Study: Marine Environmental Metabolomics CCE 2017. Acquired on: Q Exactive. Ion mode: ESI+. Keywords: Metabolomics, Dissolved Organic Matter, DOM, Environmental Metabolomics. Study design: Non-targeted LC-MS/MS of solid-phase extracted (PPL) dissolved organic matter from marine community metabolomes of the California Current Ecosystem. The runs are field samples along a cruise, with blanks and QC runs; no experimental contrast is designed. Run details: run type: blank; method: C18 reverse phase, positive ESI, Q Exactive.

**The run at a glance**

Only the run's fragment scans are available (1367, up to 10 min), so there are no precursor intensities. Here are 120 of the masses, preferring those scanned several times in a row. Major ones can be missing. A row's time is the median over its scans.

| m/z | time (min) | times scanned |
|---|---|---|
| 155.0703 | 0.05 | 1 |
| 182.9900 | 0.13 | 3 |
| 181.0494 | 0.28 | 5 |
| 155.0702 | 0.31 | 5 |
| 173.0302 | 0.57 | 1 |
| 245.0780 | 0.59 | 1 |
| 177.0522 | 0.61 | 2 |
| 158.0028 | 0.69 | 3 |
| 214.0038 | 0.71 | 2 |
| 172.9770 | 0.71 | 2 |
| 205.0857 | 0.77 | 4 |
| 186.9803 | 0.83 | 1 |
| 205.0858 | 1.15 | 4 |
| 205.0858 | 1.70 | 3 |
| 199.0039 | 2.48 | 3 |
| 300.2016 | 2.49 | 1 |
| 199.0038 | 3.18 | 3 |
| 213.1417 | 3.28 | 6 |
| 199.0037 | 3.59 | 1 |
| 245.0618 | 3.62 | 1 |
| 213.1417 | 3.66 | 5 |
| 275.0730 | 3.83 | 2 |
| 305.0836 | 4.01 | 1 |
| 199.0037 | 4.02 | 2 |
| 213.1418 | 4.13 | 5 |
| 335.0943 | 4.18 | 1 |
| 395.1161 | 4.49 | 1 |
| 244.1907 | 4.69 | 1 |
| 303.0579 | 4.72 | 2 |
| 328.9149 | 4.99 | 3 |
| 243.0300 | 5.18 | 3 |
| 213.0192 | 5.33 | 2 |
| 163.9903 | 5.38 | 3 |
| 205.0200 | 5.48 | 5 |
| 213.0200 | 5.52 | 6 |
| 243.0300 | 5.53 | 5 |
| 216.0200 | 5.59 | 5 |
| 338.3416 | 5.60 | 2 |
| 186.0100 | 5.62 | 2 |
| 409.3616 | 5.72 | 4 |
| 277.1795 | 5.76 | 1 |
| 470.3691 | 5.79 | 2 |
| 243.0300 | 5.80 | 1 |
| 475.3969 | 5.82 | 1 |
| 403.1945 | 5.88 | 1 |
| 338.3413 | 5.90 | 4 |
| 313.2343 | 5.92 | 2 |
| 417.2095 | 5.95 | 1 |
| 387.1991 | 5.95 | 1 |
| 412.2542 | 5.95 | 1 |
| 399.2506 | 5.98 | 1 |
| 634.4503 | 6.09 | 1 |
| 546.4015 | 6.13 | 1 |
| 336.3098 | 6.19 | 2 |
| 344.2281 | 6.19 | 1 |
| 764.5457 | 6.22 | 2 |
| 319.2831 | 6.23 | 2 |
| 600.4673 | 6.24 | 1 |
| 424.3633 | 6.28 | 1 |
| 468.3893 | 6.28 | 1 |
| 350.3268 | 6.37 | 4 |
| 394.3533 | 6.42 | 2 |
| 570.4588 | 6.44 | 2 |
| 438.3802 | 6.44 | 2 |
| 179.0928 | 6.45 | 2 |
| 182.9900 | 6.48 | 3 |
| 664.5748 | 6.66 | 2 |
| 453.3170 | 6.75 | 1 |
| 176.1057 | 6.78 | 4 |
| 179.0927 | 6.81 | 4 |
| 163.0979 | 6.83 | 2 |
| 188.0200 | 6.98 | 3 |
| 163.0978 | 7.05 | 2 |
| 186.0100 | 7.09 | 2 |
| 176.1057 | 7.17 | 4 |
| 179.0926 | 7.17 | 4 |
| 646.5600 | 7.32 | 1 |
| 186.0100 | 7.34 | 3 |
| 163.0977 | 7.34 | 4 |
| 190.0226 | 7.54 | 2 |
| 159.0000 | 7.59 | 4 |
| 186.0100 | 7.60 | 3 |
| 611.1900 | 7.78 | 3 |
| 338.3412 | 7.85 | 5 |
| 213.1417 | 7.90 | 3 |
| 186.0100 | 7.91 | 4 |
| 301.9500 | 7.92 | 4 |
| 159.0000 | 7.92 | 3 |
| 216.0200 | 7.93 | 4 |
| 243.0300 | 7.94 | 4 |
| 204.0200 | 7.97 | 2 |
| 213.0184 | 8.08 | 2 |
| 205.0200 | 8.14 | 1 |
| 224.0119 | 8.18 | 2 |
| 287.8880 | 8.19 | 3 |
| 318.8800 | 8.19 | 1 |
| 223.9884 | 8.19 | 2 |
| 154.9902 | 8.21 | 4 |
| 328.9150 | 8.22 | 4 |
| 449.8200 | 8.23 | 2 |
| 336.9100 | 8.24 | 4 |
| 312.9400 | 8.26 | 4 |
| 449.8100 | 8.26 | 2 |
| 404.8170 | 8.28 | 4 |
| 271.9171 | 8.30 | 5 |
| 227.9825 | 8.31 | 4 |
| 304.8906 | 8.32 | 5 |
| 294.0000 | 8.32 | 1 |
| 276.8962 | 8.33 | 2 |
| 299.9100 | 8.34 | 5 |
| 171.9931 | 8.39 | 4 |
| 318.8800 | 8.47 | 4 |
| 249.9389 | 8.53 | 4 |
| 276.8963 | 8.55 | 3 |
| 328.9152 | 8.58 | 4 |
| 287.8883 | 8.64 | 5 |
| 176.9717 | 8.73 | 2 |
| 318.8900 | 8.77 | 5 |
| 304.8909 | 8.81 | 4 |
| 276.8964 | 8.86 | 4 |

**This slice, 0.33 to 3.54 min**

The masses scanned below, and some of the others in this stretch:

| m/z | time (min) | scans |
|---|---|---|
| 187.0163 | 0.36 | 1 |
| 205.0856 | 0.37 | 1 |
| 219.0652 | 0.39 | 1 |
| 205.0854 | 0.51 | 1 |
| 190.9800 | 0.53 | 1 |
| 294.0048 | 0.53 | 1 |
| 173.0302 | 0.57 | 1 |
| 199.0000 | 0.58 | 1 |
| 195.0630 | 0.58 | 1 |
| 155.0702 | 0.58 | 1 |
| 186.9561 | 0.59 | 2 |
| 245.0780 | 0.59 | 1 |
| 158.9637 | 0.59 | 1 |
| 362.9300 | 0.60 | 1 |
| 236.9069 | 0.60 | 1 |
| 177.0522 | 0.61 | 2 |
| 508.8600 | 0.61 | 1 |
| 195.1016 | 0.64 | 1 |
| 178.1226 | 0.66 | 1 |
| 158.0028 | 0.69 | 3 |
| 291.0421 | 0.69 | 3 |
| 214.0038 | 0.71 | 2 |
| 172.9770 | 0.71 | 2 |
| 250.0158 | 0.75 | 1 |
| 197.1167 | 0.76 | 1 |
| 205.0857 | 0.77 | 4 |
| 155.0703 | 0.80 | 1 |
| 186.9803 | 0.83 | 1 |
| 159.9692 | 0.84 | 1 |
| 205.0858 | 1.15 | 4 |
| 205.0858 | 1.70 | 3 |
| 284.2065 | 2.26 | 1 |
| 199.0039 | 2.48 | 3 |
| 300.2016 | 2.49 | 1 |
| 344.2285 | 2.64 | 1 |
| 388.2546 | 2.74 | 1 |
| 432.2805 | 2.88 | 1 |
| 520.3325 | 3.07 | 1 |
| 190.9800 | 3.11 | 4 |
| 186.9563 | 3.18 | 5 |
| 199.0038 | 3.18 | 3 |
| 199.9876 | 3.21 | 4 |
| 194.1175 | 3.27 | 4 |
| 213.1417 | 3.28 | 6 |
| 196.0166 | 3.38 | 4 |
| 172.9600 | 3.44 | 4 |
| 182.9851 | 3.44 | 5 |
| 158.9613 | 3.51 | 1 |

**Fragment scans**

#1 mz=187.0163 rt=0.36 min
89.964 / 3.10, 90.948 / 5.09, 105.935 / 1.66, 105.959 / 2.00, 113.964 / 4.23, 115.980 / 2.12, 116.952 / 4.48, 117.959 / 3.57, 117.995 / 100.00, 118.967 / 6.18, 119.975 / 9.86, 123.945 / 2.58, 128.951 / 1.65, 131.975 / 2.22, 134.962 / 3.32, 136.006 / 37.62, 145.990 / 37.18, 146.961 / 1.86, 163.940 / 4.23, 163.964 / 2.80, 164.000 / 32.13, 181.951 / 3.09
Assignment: Likely inorganic or metal-containing ion.

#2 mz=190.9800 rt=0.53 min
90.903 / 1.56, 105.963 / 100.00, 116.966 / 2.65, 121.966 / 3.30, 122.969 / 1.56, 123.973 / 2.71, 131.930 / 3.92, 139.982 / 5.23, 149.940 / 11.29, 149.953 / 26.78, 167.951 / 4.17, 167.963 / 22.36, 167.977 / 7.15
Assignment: Likely inorganic or metal-containing ion.

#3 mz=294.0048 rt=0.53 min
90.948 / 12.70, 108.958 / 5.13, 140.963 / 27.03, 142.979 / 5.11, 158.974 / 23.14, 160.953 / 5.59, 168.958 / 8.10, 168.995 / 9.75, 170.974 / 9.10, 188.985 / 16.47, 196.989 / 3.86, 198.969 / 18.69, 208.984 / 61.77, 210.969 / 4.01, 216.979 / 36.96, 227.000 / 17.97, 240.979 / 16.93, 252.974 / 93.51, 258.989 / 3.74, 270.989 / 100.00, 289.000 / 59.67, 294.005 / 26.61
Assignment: Likely inorganic or metal-containing ion.

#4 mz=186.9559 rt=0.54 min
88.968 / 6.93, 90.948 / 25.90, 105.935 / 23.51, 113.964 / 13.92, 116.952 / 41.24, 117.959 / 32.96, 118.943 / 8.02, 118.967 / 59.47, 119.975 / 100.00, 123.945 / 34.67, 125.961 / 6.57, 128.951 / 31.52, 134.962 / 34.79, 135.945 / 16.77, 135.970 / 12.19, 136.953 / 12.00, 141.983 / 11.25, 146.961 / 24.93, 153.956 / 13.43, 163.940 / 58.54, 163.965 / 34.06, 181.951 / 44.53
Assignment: Likely inorganic or metal-containing ion.

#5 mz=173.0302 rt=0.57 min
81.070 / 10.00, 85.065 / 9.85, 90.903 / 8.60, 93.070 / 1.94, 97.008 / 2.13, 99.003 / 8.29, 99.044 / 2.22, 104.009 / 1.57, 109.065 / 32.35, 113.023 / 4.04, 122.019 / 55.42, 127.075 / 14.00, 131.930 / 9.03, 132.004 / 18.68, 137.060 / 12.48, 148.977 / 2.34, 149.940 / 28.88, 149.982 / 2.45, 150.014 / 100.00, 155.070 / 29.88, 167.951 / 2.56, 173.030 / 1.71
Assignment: No confident formula. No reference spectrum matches.

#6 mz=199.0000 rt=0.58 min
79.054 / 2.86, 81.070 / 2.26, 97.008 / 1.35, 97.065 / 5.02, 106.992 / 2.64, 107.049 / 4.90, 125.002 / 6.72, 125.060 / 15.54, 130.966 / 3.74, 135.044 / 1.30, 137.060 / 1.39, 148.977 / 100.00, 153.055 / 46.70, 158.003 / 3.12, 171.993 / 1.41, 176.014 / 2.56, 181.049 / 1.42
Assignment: No confident formula. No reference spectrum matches.

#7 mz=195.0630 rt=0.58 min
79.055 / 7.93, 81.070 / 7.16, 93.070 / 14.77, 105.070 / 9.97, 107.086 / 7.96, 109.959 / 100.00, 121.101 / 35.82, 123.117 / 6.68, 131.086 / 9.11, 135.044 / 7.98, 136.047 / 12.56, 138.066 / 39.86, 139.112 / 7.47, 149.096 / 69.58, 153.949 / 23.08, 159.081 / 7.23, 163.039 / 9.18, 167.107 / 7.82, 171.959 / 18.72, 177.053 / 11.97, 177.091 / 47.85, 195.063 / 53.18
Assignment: Precursor loses H2O to 177.053. The ion is C8H12NaO4+. Another ion of the same compound would help confirm this. Some main peaks are unassigned, so the spectrum may be mixed.

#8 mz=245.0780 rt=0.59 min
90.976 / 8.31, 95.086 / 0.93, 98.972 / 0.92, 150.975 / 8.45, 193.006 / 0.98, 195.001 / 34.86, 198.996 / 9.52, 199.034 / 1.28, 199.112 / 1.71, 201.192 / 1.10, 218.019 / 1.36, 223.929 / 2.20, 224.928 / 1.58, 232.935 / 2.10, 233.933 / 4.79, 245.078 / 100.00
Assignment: The ion is C12H14NaO4+. Another ion of the same compound would help confirm this.

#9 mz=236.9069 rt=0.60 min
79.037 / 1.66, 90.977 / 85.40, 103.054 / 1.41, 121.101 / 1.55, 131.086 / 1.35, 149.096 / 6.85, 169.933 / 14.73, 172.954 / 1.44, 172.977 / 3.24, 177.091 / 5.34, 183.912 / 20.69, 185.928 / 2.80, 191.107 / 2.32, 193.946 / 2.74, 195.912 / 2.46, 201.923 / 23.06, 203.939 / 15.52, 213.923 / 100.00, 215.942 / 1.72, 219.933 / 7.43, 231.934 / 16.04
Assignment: Likely inorganic or metal-containing ion.

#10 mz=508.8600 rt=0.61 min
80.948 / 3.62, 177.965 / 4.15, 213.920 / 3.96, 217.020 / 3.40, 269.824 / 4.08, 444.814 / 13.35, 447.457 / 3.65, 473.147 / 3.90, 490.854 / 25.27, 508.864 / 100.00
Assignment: Likely inorganic or metal-containing ion.

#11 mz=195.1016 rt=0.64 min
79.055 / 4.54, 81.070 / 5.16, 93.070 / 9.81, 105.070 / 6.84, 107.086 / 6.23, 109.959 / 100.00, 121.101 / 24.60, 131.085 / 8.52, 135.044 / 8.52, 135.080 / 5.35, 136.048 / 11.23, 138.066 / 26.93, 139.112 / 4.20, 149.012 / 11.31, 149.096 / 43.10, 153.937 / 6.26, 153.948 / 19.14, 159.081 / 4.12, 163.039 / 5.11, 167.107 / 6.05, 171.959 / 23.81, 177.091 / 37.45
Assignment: Precursor loses H2O to 177.091, CH2O2 to 149.096, C2H2O3 to 121.101. Likely formula C11H14O3 ([M+H]+, ion C11H15O3+).

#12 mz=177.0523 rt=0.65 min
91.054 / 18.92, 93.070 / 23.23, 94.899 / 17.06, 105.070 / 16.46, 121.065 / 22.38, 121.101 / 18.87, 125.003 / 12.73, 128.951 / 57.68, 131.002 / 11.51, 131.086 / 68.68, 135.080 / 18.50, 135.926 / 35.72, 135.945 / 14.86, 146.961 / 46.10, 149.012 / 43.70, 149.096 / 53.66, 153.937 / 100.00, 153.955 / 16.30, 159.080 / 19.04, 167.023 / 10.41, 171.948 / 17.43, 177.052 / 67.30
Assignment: The ion is C8H10NaO3+. Another ion of the same compound would help confirm this. Some main peaks are unassigned, so the spectrum may be mixed.

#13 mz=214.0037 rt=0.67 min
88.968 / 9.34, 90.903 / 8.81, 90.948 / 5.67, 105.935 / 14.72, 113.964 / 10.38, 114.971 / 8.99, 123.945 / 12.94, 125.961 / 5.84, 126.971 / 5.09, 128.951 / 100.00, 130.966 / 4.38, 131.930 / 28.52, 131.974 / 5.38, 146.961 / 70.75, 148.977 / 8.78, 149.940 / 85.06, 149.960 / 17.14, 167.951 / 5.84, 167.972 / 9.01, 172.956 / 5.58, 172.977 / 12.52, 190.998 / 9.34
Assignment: Likely inorganic or metal-containing ion.

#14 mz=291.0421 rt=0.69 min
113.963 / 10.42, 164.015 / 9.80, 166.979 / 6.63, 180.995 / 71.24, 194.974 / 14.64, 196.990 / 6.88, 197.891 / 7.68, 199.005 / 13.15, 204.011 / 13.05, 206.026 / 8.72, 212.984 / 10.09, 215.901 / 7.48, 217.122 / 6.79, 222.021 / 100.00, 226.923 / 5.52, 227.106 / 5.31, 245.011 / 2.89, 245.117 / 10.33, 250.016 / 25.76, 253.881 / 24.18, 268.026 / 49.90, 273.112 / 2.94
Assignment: Probably not a sample metabolite as such: iron adduct ion, FeC12H15N2O3+.

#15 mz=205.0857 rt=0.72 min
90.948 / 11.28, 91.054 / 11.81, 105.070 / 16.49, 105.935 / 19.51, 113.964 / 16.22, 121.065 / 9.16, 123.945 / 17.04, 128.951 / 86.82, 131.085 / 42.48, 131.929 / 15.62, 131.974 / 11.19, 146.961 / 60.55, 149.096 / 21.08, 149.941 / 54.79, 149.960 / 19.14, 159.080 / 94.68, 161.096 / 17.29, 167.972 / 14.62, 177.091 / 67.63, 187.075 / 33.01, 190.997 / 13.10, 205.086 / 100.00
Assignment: Precursor loses H2O to 187.075, CO to 177.091, CH2O2 to 159.080, C2H2O3 to 131.085. Fragments: 177.091 C11H13O2+, 159.080 C11H11O+. The ion is C12H13O3+.

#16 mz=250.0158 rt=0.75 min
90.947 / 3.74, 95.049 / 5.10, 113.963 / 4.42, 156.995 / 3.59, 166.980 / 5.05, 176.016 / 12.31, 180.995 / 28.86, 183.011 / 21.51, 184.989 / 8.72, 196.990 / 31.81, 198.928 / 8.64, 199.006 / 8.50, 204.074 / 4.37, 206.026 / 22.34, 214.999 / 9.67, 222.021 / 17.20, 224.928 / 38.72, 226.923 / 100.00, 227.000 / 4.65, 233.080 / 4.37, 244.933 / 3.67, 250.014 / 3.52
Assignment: Precursor loses CO to 222.021, CO2 to 206.026, C2H2O3 to 176.016. No confident formula. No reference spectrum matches.

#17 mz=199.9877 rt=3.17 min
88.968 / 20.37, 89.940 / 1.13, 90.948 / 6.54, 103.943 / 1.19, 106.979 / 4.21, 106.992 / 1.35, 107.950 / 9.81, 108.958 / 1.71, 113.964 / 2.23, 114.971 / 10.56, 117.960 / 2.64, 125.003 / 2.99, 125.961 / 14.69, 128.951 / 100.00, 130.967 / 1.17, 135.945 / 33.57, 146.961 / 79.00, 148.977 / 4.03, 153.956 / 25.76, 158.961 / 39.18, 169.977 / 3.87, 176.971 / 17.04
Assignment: Likely inorganic or metal-containing ion.

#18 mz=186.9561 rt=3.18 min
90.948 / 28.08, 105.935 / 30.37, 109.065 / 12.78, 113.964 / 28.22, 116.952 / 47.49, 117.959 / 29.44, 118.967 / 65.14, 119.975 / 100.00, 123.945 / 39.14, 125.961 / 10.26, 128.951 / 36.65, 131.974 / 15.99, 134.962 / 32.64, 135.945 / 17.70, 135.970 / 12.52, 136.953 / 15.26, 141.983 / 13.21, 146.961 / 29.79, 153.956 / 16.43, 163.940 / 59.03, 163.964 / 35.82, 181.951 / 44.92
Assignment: Likely inorganic or metal-containing ion.

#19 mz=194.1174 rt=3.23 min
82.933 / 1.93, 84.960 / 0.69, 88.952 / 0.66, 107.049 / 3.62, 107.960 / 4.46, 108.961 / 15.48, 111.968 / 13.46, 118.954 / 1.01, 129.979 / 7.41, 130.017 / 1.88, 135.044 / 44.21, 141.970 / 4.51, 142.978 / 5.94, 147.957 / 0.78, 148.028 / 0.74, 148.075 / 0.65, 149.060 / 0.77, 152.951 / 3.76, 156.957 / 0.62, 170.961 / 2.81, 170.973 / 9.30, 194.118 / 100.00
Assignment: Precursor loses C3H9N to 135.044. The ion is C11H16NO2+.

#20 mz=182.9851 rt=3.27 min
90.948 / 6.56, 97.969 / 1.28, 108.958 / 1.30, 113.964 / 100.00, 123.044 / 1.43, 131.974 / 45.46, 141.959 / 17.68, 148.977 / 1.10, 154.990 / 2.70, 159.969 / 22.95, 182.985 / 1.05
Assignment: Likely inorganic or metal-containing ion.

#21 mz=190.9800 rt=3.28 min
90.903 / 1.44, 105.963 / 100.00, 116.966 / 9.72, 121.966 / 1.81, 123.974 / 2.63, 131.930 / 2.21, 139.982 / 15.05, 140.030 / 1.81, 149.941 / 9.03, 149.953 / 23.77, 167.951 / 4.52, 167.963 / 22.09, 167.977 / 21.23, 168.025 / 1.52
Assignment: Likely inorganic or metal-containing ion.

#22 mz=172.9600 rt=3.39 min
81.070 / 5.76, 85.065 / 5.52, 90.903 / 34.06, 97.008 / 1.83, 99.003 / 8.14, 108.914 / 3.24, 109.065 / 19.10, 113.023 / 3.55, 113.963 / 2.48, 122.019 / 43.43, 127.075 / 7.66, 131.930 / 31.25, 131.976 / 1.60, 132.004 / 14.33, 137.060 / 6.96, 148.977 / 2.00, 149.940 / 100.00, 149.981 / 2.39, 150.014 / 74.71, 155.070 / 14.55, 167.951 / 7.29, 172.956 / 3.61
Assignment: Likely inorganic or metal-containing ion.

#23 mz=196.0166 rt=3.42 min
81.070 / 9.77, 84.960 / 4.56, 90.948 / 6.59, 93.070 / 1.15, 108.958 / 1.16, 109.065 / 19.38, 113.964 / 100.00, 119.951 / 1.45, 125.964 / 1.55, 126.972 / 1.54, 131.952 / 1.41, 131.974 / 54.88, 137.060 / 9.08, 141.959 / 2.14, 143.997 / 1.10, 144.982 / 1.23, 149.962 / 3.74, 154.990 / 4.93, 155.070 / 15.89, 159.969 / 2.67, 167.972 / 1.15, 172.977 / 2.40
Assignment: Likely inorganic or metal-containing ion.

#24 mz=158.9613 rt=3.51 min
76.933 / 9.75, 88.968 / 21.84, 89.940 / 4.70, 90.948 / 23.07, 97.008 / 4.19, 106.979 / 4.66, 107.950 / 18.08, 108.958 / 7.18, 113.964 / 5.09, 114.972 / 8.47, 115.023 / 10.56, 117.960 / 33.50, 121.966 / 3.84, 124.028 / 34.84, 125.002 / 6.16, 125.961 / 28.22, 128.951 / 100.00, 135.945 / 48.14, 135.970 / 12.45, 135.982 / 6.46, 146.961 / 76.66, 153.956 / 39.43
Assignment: Likely salt cluster ion.

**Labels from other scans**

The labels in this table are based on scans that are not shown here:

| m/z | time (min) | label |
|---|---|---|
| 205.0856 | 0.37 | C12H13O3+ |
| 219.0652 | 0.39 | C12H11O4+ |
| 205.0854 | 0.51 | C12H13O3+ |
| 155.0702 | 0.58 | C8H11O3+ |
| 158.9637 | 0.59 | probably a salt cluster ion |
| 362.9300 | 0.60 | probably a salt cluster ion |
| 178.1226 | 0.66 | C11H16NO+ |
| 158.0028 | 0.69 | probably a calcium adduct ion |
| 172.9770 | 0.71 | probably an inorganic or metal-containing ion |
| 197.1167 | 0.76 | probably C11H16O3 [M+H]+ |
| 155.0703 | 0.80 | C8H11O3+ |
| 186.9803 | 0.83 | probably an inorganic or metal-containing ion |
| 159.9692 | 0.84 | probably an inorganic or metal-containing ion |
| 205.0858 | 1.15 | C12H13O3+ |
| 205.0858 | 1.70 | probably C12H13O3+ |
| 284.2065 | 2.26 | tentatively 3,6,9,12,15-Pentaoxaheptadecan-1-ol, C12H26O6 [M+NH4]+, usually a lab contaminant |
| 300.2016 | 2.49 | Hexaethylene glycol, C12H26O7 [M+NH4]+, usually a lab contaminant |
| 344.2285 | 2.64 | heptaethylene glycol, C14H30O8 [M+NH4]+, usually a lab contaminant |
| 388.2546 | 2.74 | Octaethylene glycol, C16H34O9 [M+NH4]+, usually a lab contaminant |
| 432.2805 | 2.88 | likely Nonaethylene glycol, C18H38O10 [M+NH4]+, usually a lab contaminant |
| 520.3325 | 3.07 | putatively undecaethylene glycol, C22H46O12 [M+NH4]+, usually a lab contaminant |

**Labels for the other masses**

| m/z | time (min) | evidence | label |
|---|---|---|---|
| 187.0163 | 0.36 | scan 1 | probably an inorganic or metal-containing ion |
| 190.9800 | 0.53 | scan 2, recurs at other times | probably an inorganic or metal-containing ion (perhaps background, or a peak's tail) |
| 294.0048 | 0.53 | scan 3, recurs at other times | probably an inorganic or metal-containing ion (perhaps background, or a peak's tail) |
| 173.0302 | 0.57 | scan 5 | no label |
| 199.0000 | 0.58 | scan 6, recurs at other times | no label (perhaps background, or a peak's tail) |
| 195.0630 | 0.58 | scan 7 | probably C8H12NaO4+ (the spectrum may be mixed) |
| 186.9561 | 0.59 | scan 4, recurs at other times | probably an inorganic or metal-containing ion (perhaps background, or a peak's tail) |
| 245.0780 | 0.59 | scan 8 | probably C12H14NaO4+ |
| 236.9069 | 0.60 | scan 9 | probably an inorganic or metal-containing ion |
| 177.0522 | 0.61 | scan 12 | probably C8H10NaO3+ (the spectrum may be mixed) |
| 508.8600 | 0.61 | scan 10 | probably an inorganic or metal-containing ion |
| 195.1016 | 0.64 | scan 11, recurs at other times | probably C11H14O3 [M+H]+ (perhaps background, or a peak's tail) |
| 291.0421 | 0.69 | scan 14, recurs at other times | probably an iron adduct ion (perhaps background, or a peak's tail) |
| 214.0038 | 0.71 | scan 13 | probably an inorganic or metal-containing ion |
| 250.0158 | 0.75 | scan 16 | no label |
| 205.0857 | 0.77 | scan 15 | probably C12H13O3+ |
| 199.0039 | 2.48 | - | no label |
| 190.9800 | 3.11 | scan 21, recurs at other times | probably an inorganic or metal-containing ion (perhaps background, or a peak's tail) |
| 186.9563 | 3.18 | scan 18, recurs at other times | probably an inorganic or metal-containing ion (perhaps background, or a peak's tail) |
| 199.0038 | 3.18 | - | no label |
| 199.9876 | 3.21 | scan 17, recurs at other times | probably an inorganic or metal-containing ion (perhaps background, or a peak's tail) |
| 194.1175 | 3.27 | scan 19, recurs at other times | probably C11H16NO2+ (perhaps background, or a peak's tail) |
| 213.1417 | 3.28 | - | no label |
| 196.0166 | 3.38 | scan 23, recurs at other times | probably an inorganic or metal-containing ion (perhaps background, or a peak's tail) |
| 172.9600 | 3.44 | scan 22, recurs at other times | probably an inorganic or metal-containing ion (perhaps background, or a peak's tail) |
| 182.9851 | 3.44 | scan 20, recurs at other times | probably an inorganic or metal-containing ion (perhaps background, or a peak's tail) |
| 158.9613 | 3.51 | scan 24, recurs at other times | probably a salt cluster ion (perhaps background, or a peak's tail) |